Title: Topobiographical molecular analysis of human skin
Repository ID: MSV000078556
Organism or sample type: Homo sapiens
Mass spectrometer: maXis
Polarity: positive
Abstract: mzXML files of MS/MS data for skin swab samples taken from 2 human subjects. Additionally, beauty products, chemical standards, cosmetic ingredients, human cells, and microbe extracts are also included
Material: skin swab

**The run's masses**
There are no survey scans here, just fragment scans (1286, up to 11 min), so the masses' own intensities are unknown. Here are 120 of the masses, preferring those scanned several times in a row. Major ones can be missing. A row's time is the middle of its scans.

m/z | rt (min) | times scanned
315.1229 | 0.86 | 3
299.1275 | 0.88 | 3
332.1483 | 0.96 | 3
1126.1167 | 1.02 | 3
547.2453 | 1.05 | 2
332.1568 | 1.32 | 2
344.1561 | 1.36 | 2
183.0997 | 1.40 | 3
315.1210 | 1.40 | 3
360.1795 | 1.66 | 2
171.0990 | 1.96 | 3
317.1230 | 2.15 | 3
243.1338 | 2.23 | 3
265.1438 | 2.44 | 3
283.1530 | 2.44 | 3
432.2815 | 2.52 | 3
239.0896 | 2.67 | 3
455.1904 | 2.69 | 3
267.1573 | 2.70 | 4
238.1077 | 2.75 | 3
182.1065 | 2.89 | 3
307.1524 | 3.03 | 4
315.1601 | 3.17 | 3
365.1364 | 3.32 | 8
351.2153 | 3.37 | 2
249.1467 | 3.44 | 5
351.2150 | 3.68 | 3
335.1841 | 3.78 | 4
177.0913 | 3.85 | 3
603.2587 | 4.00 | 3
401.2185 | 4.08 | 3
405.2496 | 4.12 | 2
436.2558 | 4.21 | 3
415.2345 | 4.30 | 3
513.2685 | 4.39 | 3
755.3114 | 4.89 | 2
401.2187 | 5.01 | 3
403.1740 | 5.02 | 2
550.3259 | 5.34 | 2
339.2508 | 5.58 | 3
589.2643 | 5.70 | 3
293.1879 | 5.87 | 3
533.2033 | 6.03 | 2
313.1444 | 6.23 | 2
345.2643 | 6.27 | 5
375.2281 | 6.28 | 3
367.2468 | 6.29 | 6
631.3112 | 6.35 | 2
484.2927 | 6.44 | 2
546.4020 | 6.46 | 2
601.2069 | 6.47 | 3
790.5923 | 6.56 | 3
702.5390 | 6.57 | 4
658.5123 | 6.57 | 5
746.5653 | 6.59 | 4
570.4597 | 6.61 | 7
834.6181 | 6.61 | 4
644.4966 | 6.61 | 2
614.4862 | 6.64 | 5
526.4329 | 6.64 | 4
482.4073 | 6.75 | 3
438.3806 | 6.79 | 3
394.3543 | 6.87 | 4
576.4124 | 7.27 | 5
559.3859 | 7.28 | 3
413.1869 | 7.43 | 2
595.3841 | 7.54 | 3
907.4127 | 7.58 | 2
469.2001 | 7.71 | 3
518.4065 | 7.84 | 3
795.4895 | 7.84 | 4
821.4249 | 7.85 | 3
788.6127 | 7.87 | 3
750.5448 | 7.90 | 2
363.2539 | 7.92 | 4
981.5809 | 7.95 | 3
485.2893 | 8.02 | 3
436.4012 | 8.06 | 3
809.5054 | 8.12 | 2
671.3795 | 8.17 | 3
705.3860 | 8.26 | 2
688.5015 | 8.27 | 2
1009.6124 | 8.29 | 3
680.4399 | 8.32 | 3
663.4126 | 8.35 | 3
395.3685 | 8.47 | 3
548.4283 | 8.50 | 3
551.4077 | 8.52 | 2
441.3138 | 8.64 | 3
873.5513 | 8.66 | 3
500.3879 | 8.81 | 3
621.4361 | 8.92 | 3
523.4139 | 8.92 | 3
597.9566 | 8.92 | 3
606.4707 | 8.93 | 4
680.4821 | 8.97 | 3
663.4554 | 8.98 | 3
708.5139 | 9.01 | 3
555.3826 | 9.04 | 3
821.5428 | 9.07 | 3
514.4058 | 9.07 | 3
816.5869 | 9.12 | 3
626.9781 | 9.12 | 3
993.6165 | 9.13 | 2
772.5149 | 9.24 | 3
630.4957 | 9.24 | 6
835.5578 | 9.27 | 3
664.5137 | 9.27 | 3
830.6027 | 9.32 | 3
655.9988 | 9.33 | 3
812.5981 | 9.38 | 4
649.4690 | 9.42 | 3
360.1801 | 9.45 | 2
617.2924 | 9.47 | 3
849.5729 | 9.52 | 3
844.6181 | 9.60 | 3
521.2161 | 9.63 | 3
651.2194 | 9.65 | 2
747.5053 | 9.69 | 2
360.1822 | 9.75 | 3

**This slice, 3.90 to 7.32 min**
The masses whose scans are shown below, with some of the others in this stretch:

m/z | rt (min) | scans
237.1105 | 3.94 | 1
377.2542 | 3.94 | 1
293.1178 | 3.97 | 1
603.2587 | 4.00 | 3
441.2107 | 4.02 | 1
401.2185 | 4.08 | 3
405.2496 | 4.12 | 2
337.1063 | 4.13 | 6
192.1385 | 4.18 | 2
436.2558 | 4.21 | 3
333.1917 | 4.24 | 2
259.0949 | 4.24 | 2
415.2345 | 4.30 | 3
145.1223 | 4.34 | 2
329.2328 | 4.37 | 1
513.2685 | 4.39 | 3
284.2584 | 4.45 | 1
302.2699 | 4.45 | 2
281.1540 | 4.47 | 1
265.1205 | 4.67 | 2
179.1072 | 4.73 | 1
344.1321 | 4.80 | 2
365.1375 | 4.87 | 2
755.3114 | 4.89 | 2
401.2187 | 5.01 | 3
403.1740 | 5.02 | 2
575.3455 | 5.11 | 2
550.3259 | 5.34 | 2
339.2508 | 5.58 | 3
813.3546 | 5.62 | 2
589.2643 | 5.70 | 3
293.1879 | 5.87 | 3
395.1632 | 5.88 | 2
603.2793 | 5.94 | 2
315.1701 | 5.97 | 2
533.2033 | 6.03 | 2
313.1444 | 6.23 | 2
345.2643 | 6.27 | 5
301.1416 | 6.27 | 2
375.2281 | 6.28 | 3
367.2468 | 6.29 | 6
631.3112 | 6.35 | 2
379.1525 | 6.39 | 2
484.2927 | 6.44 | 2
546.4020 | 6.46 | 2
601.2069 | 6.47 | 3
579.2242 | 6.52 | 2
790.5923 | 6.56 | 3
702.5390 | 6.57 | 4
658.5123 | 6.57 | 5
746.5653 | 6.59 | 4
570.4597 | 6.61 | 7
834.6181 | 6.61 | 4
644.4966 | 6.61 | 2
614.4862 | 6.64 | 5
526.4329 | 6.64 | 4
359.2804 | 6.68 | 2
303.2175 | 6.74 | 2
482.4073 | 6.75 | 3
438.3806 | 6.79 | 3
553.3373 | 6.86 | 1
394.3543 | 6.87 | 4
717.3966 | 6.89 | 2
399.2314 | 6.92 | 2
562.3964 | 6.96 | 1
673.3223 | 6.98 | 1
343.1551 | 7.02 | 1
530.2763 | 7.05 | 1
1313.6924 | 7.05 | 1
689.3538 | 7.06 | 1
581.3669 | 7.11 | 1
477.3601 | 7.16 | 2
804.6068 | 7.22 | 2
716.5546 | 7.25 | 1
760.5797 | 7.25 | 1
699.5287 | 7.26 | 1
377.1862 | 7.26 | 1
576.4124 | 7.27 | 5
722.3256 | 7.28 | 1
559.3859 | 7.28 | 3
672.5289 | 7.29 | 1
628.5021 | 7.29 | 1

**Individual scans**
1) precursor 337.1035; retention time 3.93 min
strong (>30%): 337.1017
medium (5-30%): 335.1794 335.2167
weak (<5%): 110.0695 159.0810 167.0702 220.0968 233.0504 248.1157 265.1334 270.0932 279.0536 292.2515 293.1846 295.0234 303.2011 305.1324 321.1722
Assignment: Best ion formula, uncertain: C18H18NaO5+. Another ion of the same compound would help confirm this.

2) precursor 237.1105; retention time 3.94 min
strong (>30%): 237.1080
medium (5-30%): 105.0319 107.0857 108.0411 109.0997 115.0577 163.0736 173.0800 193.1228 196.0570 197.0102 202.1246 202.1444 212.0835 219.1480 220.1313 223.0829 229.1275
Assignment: Best ion formula, uncertain: C13H17O4+. A better scan would help confirm this.

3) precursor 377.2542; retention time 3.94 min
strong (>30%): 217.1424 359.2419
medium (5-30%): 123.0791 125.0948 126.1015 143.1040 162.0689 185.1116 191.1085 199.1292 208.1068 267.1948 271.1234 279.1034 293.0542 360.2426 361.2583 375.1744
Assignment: Best ion formula, uncertain: C19H37O7+.
Fragment ions: 123.0791 C8H11O+; 125.0948 C8H13O+; 143.1040 C8H15O2+; 217.1424 C11H21O4+; 267.1948 C16H27O3+; 359.2419 C19H35O6+

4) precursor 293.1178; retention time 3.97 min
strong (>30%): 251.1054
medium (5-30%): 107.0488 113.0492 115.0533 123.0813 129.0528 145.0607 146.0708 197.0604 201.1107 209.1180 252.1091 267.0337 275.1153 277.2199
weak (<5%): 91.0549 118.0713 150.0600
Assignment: Best ion formula, uncertain: C19H17O3+. Confidence 0.86.
Fragment ions: 91.0549 C7H7+; 107.0488 C7H7O+; 115.0533 C9H7+; 123.0813 C8H11O+; 129.0528 C6H9O3+; 197.0604 C13H9O2+; 251.1054 C17H15O2+

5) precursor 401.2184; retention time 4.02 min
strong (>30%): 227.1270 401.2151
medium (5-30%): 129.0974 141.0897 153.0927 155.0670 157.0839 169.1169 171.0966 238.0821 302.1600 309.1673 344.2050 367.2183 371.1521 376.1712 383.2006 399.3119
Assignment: Best ion formula, uncertain: C20H33O8+. Another ion of the same compound would help confirm this.

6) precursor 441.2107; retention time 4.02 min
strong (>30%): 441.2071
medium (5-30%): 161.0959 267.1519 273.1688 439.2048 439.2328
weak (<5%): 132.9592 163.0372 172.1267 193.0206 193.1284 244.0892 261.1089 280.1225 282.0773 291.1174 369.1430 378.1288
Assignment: Best ion formula, uncertain: C20H34NaO9+. Another ion of the same compound would help confirm this.

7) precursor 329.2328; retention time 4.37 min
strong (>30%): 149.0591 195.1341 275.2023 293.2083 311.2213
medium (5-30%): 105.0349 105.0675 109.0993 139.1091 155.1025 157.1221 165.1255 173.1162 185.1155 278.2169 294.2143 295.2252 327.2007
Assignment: The ion is C18H33O5+. Confidence 0.98.
Fragment ions: 105.0675 C8H9+; 109.0993 C8H13+; 139.1091 C9H15O+; 149.0591 C9H9O2+; 157.1221 C9H17O2+; 165.1255 C11H17O+; 173.1162 C9H17O3+; 185.1155 C10H17O3+; 293.2083 C18H29O3+; 311.2213 C18H31O4+

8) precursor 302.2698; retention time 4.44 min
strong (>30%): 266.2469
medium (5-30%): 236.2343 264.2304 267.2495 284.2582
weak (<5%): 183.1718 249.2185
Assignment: Tentatively the lipid SPB 17:1;O3 (C17H35NO3, [M+H]+). Confidence 0.67.
Fragment ions: 183.1718 C12H23O+; 236.2343 C16H30N+; 249.2185 C17H29O+; 266.2469 C17H32NO+; 284.2582 C17H34NO2+

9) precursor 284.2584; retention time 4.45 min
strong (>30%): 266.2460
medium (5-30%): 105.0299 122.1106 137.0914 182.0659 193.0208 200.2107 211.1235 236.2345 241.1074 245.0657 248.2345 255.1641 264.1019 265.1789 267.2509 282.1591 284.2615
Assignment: Elutes with scan 8, and the two masses fit one molecule, C17H35NO3, as [M+H]+ there and [M+H-H2O]+ here. That would make the ion C17H34NO2+.
Fragment ions: 236.2345 C16H30N+; 248.2345 C17H30N+; 266.2460 C17H32NO+

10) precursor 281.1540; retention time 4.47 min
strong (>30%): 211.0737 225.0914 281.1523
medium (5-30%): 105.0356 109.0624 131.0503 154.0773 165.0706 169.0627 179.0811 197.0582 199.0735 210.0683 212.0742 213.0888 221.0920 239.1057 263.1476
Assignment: The ion is C19H21O2+. Confidence 0.95.
Ranked candidates for C19H20O2 [M+H]+: 4-O-Methylhonokiol, C=CCc1ccc(O)c(-c2ccc(OC)c(CC=C)c2)c1 0.31; 2-(4-methoxy-3-prop-2-enylphenyl)-6-prop-2-enylphenol, C=CCc1cc(-c2cccc(CC=C)c2O)ccc1OC 0.07; 4-(4-methoxy-3-prop-2-enylphenyl)-2-prop-2-enylphenol, C=CCc1cc(-c2ccc(OC)c(CC=C)c2)ccc1O 0.06; [1,1'-Biphenyl]-4-ol, 2'-methoxy-3,5'-di-2-propenyl-, C=CCc1ccc(OC)c(-c2ccc(O)c(CC=C)c2)c1 0.04; other 0.52
Fragment ions: 109.0624 C7H9O+; 165.0706 C13H9+; 169.0627 C12H9O+; 197.0582 C13H9O2+; 199.0735 C13H11O2+; 211.0737 C14H11O2+; 213.0888 C14H13O2+; 225.0914 C15H13O2+; 239.1057 C16H15O2+; 281.1523 precursor

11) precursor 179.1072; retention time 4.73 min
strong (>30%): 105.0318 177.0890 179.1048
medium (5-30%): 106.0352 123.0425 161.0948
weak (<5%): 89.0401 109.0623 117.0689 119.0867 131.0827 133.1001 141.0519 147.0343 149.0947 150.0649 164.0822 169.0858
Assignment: Ion C11H15O2+, likely [M+H]+ of C11H14O2; structure open. Confidence 0.96.
Ranked candidates for C11H14O2 [M+H]+: Isobutyl benzoate, CC(C)COC(=O)c1ccccc1 0.19; Butyl benzoate, CCCCOC(=O)c1ccccc1 0.13; 4-tert-Butylbenzoic acid, CC(C)(C)c1ccc(C(=O)O)cc1 0.13; tert-Butyl benzoate, CC(C)(C)OC(=O)c1ccccc1 0.03; other 0.52
Fragment ions: 105.0318 C7H5O+; 109.0623 C7H9O+; 117.0689 C9H9+; 119.0867 C9H11+; 123.0425 C7H7O2+; 133.1001 C10H13+; 149.0947 C10H13O+; 161.0948 C11H13O+; 179.1048 precursor

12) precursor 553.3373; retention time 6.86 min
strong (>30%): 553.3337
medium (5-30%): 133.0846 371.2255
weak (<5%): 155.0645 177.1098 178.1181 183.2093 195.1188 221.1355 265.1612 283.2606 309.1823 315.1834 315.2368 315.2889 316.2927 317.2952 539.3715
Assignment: Ion C28H50NaO9+, likely [M+Na]+ of C28H50O9; structure open. Confidence 0.92. Class: Fatty Acyls. Another ion of the same compound would help confirm this.
Fragment ions: 133.0846 C6H13O3+; 177.1098 C8H17O4+; 183.2093 C13H27+; 221.1355 C10H21O5+; 265.1612 C12H25O6+; 283.2606 C18H35O2+; 315.2889 C19H39O3+; 371.2255 C16H35O9+; 553.3337 precursor

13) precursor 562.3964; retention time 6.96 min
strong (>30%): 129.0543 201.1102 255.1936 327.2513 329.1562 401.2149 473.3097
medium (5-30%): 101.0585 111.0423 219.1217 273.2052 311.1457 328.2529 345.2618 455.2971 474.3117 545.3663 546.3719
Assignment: Ion C29H56NO9+, likely [M+NH4]+ of C29H52O9; structure open. Confidence 0.81.
Fragment ions: 101.0585 C5H9O2+; 111.0423 C6H7O2+; 129.0543 C6H9O3+; 201.1102 C10H17O4+; 219.1217 C10H19O5+; 255.1936 C15H27O3+; 273.2052 C15H29O4+; 327.2513 C19H35O4+; 345.2618 C19H37O5+; 473.3097 C25H45O8+; 545.3663 C29H53O9+

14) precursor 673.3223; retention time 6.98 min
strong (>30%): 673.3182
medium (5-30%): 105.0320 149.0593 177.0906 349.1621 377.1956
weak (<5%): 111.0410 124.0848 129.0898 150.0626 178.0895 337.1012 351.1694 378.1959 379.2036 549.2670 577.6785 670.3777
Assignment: Best ion formula, uncertain: C34H50NaO12+. Another ion of the same compound would help confirm this. Confidence 0.54.
Fragment ions: 111.0410 C4H8NaO2+; 129.0898 C7H13O2+; 149.0593 C9H9O2+; 177.0906 C11H13O2+; 379.2036 C19H32NaO6+; 673.3182 precursor

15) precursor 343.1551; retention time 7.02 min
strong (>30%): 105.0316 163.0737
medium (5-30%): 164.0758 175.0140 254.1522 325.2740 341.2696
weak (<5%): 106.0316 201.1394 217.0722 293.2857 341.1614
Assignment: Tentatively Di(propylene glycol) dibenzoate, CC(COCC(C)OC(=O)c1ccccc1)OC(=O)c1ccccc1 or a related isomer (C20H22O5, [M+H]+). A better scan would help confirm this. Confidence 0.51.
Ranked candidates for C20H22O5 [M+H]+: Di(propylene glycol) dibenzoate, CC(COCC(C)OC(=O)c1ccccc1)OC(=O)c1ccccc1 0.29; 2-(2-benzoyloxypropoxy)propyl benzoate, CC(COC(=O)c1ccccc1)OCC(C)OC(=O)c1ccccc1 0.18; 3-(3-benzoyloxypropoxy)propyl benzoate, O=C(OCCCOCCCOC(=O)c1ccccc1)c1ccccc1 0.10; 3-(2-benzoyloxypropoxy)propyl benzoate, CC(COCCCOC(=O)c1ccccc1)OC(=O)c1ccccc1 0.04; other 0.39
Fragment ions: 105.0316 C7H5O+; 163.0737 C10H11O2+

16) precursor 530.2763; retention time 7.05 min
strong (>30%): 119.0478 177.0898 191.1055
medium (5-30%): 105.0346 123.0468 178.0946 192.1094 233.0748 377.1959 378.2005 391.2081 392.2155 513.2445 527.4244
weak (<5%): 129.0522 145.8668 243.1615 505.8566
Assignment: Ion C29H40NO8+, likely [M+NH4]+ of C29H36O8; structure open. Confidence 0.84.
Fragment ions: 105.0346 C7H5O+; 119.0478 C8H7O+; 129.0522 C6H9O3+; 177.0898 C11H13O2+; 191.1055 C12H15O2+; 377.1959 C21H29O6+; 391.2081 C22H31O6+; 513.2445 C29H37O8+

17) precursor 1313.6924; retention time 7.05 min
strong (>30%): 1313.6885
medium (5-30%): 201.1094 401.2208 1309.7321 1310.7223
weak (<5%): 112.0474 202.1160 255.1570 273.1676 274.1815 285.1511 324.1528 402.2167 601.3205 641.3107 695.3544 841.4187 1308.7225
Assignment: Ion C64H106NaO26+, likely [M+Na]+ of C64H106O26; structure open. Another ion of the same compound would help confirm this. Confidence 0.71.
Fragment ions: 285.1511 C11H25O8+; 1313.6885 precursor

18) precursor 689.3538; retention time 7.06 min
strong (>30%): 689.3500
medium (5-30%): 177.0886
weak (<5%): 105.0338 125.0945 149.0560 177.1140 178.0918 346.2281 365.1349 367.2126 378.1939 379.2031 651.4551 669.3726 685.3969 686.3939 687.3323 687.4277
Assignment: Ion C35H54NaO12+, likely [M+Na]+ of C35H54O12; structure open. Another ion of the same compound would help confirm this. Confidence 0.73.
Fragment ions: 105.0338 C7H5O+; 149.0560 C7H10NaO2+; 367.2126 C20H31O6+; 379.2031 C19H32NaO6+; 689.3500 precursor

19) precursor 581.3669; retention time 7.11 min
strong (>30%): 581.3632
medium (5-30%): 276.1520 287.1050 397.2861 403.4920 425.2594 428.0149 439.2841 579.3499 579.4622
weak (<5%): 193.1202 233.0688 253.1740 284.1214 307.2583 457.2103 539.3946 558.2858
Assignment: Best ion formula, uncertain: C30H54NaO9+. Another ion of the same compound would help confirm this.

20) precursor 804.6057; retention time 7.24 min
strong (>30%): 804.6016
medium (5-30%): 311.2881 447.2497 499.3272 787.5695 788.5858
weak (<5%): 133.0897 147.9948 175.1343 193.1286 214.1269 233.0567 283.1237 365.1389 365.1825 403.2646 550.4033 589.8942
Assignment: The ion is C40H86NO14+. A better scan would help confirm this. Confidence 0.91.
Fragment ions: 233.0567 C16H9O2+; 787.5695 C40H83O14+; 804.6016 precursor

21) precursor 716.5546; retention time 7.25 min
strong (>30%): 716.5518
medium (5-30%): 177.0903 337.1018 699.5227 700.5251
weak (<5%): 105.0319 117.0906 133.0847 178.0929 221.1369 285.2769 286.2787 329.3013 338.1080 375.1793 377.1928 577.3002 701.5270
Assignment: Tentatively CCCCCCCCCCCCCCOCCOCCOCCOCCOCCOCCOCCOCCOCCOCCOCCO or a related isomer (C36H74O12, [M+NH4]+). Confidence 0.50.
Ranked candidates for C36H74O12 [M+NH4]+: CCCCCCCCCCCCCCOCCOCCOCCOCCOCCOCCOCCOCCOCCOCCOCCO 0.37; other 0.63
Fragment ions: 105.0319 C7H5O+; 117.0906 C6H13O2+; 133.0847 C6H13O3+; 177.0903 C11H13O2+; 221.1369 C10H21O5+; 285.2769 C18H37O2+; 329.3013 C20H41O3+; 699.5227 C36H75O12+; 716.5518 precursor

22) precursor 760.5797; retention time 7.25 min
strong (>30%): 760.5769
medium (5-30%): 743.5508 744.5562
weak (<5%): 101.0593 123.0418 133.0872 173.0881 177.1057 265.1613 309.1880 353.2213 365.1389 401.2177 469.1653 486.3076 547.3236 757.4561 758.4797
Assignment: The ion is C38H82NO13+. A better scan would help confirm this. Confidence 0.90.
Fragment ions: 101.0593 C5H9O2+; 123.0418 C7H7O2+; 265.1613 C12H25O6+; 309.1880 C14H29O7+; 353.2213 C27H29+; 547.3236 C24H51O13+; 743.5508 C38H79O13+; 760.5769 precursor

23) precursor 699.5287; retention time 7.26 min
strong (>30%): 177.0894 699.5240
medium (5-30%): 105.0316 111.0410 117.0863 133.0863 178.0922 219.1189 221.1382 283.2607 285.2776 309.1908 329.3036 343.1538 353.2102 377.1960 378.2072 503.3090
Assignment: Elutes with scan 21, and together they fit one molecule, C36H74O12, as [M+NH4]+ there and [M+H]+ here. That would make the ion C36H75O12+.
Fragment ions: 105.0316 C7H5O+; 133.0863 C6H13O3+; 177.0894 C11H13O2+; 219.1189 C10H19O5+; 221.1382 C10H21O5+; 283.2607 C18H35O2+; 285.2776 C18H37O2+; 309.1908 C14H29O7+; 329.3036 C20H41O3+; 353.2102 C23H29O3+; 503.3090 C22H47O12+; 699.5240 precursor

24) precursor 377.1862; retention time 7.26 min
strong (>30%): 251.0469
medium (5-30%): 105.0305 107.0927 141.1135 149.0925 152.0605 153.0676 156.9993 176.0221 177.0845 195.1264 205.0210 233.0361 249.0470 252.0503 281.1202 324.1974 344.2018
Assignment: Ion C21H30O4P+, likely [M+H]+ of C21H29O4P; structure open. Confidence 0.73.
Ranked candidates for C21H29O4P [M+H]+: nonyl diphenyl phosphate, CCCCCCCCCOP(=O)(Oc1ccccc1)Oc1ccccc1 0.06; 6,6-dimethylheptyl diphenyl phosphate, CC(C)(C)CCCCCOP(=O)(Oc1ccccc1)Oc1ccccc1 0.04; 7-methyloctyl diphenyl phosphate, CC(C)CCCCCCOP(=O)(Oc1ccccc1)Oc1ccccc1 (in silico) 0.03; other 0.87
Fragment ions: 233.0361 C12H10O3P+; 251.0469 C12H12O4P+

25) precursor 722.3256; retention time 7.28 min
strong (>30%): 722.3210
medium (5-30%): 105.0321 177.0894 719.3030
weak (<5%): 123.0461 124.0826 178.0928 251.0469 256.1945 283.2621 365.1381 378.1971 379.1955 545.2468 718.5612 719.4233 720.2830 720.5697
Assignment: Best ion formula, uncertain: C38H50NaO12+. The selected precursor is its M+1 isotope peak. Confidence 0.56.

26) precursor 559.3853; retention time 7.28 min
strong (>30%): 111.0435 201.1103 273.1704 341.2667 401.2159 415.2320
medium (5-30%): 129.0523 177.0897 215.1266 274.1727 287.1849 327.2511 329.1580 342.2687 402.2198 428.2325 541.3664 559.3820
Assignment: Best ion formula, uncertain: C30H55O9+. Another ion of the same compound would help confirm this. Confidence 0.88.
Fragment ions: 111.0435 C6H7O2+; 129.0523 C6H9O3+; 177.0897 C11H13O2+; 201.1103 C10H17O4+; 215.1266 C11H19O4+; 273.1704 C14H25O5+; 287.1849 C15H27O5+; 327.2511 C19H35O4+; 329.1580 C16H25O7+; 341.2667 C20H37O4+; 401.2159 C20H33O8+; 415.2320 C21H35O8+; 541.3664 C30H53O8+; 559.3820 precursor

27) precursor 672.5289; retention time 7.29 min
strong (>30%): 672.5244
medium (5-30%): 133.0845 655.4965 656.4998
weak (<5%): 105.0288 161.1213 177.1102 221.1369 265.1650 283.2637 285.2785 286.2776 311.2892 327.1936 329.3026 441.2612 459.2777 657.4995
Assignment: Tentatively CCCCCCCCCCCCCCOCCOCCOCCOCCOCCOCCOCCOCCOCCOCCO or a related isomer (C34H70O11, [M+NH4]+). Confidence 0.52.
Fragment ions: 133.0845 C6H13O3+; 177.1102 C8H17O4+; 221.1369 C10H21O5+; 265.1650 C12H25O6+; 283.2637 C18H35O2+; 285.2785 C18H37O2+; 311.2892 C20H39O2+; 327.1936 C21H27O3+; 329.3026 C20H41O3+; 459.2777 C20H43O11+; 655.4965 C34H71O11+; 672.5244 precursor

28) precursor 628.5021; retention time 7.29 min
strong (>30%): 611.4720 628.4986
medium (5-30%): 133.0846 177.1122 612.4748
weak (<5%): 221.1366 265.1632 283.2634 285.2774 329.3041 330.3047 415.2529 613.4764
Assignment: Tentatively CCCCCCCCCCCCCCOCCOCCOCCOCCOCCOCCOCCOCCOCCO or a related isomer (C32H66O10, [M+NH4]+). Confidence 0.51.
Fragment ions: 133.0846 C6H13O3+; 177.1122 C8H17O4+; 221.1366 C10H21O5+; 265.1632 C12H25O6+; 283.2634 C18H35O2+; 285.2774 C18H37O2+; 329.3041 C20H41O3+; 415.2529 C18H39O10+; 611.4720 C32H67O10+; 628.4986 precursor

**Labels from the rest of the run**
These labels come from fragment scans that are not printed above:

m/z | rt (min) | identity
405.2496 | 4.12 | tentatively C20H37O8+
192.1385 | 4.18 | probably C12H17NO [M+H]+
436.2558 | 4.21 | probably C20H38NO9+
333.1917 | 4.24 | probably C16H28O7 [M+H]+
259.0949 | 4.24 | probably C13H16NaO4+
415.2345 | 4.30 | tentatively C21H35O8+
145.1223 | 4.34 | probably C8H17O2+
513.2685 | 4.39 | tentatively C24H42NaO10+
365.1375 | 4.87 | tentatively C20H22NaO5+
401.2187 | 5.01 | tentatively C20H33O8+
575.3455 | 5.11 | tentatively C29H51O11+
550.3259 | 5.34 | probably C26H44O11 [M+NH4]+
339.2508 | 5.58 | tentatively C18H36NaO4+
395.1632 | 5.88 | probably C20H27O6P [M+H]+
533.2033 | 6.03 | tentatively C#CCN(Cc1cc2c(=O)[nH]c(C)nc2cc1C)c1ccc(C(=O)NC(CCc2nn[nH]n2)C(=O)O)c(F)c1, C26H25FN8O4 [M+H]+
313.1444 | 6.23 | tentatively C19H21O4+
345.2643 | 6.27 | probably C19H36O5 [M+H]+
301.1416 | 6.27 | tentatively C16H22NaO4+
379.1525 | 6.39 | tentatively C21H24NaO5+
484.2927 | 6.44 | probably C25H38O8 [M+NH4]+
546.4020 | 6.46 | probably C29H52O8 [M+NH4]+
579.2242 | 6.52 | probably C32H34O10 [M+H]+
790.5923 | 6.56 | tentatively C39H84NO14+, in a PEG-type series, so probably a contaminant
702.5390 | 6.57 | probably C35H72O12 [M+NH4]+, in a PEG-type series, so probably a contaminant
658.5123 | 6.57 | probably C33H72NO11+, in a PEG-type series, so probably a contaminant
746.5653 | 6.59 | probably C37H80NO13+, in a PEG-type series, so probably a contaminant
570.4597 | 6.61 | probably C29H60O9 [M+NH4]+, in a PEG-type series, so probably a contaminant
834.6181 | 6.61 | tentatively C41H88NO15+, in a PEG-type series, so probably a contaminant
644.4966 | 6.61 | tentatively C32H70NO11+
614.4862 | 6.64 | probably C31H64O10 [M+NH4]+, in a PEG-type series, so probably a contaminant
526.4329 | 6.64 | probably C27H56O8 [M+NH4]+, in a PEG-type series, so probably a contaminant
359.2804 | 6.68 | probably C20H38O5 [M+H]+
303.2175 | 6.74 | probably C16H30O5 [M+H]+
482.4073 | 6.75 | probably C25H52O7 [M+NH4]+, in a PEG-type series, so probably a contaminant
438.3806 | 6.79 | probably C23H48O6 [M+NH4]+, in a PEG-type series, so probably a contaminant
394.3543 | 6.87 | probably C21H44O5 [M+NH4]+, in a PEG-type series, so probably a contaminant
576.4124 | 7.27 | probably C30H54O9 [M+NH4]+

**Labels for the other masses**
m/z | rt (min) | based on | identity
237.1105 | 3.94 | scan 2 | tentatively C13H17O4+
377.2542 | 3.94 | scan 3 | tentatively C19H37O7+
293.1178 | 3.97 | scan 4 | tentatively C19H17O3+
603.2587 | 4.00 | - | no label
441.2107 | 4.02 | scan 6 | tentatively C20H34NaO9+
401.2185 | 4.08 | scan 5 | tentatively C20H33O8+
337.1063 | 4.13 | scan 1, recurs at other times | tentatively C18H18NaO5+ (perhaps background, or a peak's tail)
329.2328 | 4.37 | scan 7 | C18H33O5+
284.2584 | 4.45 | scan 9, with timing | probably [M+H-H2O]+ of the molecule that gives 302.2699 (tentatively SPB 17:1;O3)
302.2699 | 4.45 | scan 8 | tentatively SPB 17:1;O3, C17H35NO3 [M+H]+
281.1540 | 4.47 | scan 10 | C19H21O2+
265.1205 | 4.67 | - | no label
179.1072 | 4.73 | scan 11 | probably C11H14O2 [M+H]+
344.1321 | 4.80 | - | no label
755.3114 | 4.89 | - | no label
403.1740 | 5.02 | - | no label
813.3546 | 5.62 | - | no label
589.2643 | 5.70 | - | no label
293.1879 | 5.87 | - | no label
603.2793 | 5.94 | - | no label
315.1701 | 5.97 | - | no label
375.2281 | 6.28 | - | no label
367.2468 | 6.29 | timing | probably [M+Na]+ of the molecule that gives 345.2643 (C19H36O5)
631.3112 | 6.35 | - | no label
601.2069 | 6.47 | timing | probably [M+Na]+ of the molecule that gives 579.2242 (C32H34O10)
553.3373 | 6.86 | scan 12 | probably C28H50O9 [M+Na]+
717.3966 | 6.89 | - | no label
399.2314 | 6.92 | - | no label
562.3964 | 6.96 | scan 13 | probably C29H52O9 [M+NH4]+
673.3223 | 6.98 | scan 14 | tentatively C34H50NaO12+
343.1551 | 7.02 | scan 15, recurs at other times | tentatively Di(propylene glycol) dibenzoate or an isomer, C20H22O5 [M+H]+, usually a lab contaminant (perhaps background, or a peak's tail)
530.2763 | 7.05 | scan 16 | probably C29H36O8 [M+NH4]+
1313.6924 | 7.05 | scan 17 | probably C64H106O26 [M+Na]+
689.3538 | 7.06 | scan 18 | probably C35H54O12 [M+Na]+
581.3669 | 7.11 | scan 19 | tentatively C30H54NaO9+
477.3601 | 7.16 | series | probably a PEG-type polymer or detergent, in a series with steps of C2H4O
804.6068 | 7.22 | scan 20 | probably C40H86NO14+, in a PEG-type series, so probably a contaminant
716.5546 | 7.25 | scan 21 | tentatively CCCCCCCCCCCCCCOCCOCCOCCOCCOCCOCCOCCOCCOCCOCCOCCO or an isomer, C36H74O12 [M+NH4]+, usually a lab contaminant
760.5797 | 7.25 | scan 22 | probably C38H82NO13+, in a PEG-type series, so probably a contaminant
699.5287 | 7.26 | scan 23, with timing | probably [M+H]+ of the molecule that gives 716.5546 (C36H74O12), usually a lab contaminant
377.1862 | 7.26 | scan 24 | probably C21H29O4P [M+H]+
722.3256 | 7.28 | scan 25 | perhaps an isotope peak of C38H50NaO12+
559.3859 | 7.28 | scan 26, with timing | probably [M+H]+ of the molecule that gives 576.4124 (C30H54O9)
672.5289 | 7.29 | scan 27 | tentatively CCCCCCCCCCCCCCOCCOCCOCCOCCOCCOCCOCCOCCOCCOCCO or an isomer, C34H70O11 [M+NH4]+, usually a lab contaminant
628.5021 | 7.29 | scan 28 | tentatively CCCCCCCCCCCCCCOCCOCCOCCOCCOCCOCCOCCOCCOCCO or an isomer, C32H66O10 [M+NH4]+, usually a lab contaminant

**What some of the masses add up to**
- At 4.45 min, 2 masses probably come from one molecule, tentatively SPB 17:1;O3 (C17H35NO3): 302.2699 [M+H]+ and 284.2584 [M+H-H2O]+.
- At 6.27 min, 2 masses probably come from one molecule, C19H36O5: 345.2643 [M+H]+ and 367.2468 [M+Na]+.
- At 6.52 min, 2 masses probably come from one molecule, C32H34O10: 579.2242 [M+H]+ and 601.2069 [M+Na]+.
- At 7.25 min, 2 masses probably come from one molecule, tentatively CCCCCCCCCCCCCCOCCOCCOCCOCCOCCOCCOCCOCCOCCOCCOCCO or an isomer (C36H74O12), usually a lab contaminant: 716.5546 [M+NH4]+ and 699.5287 [M+H]+.
- At 7.27 min, 2 masses probably come from one molecule, C30H54O9: 576.4124 [M+NH4]+ and 559.3859 [M+H]+.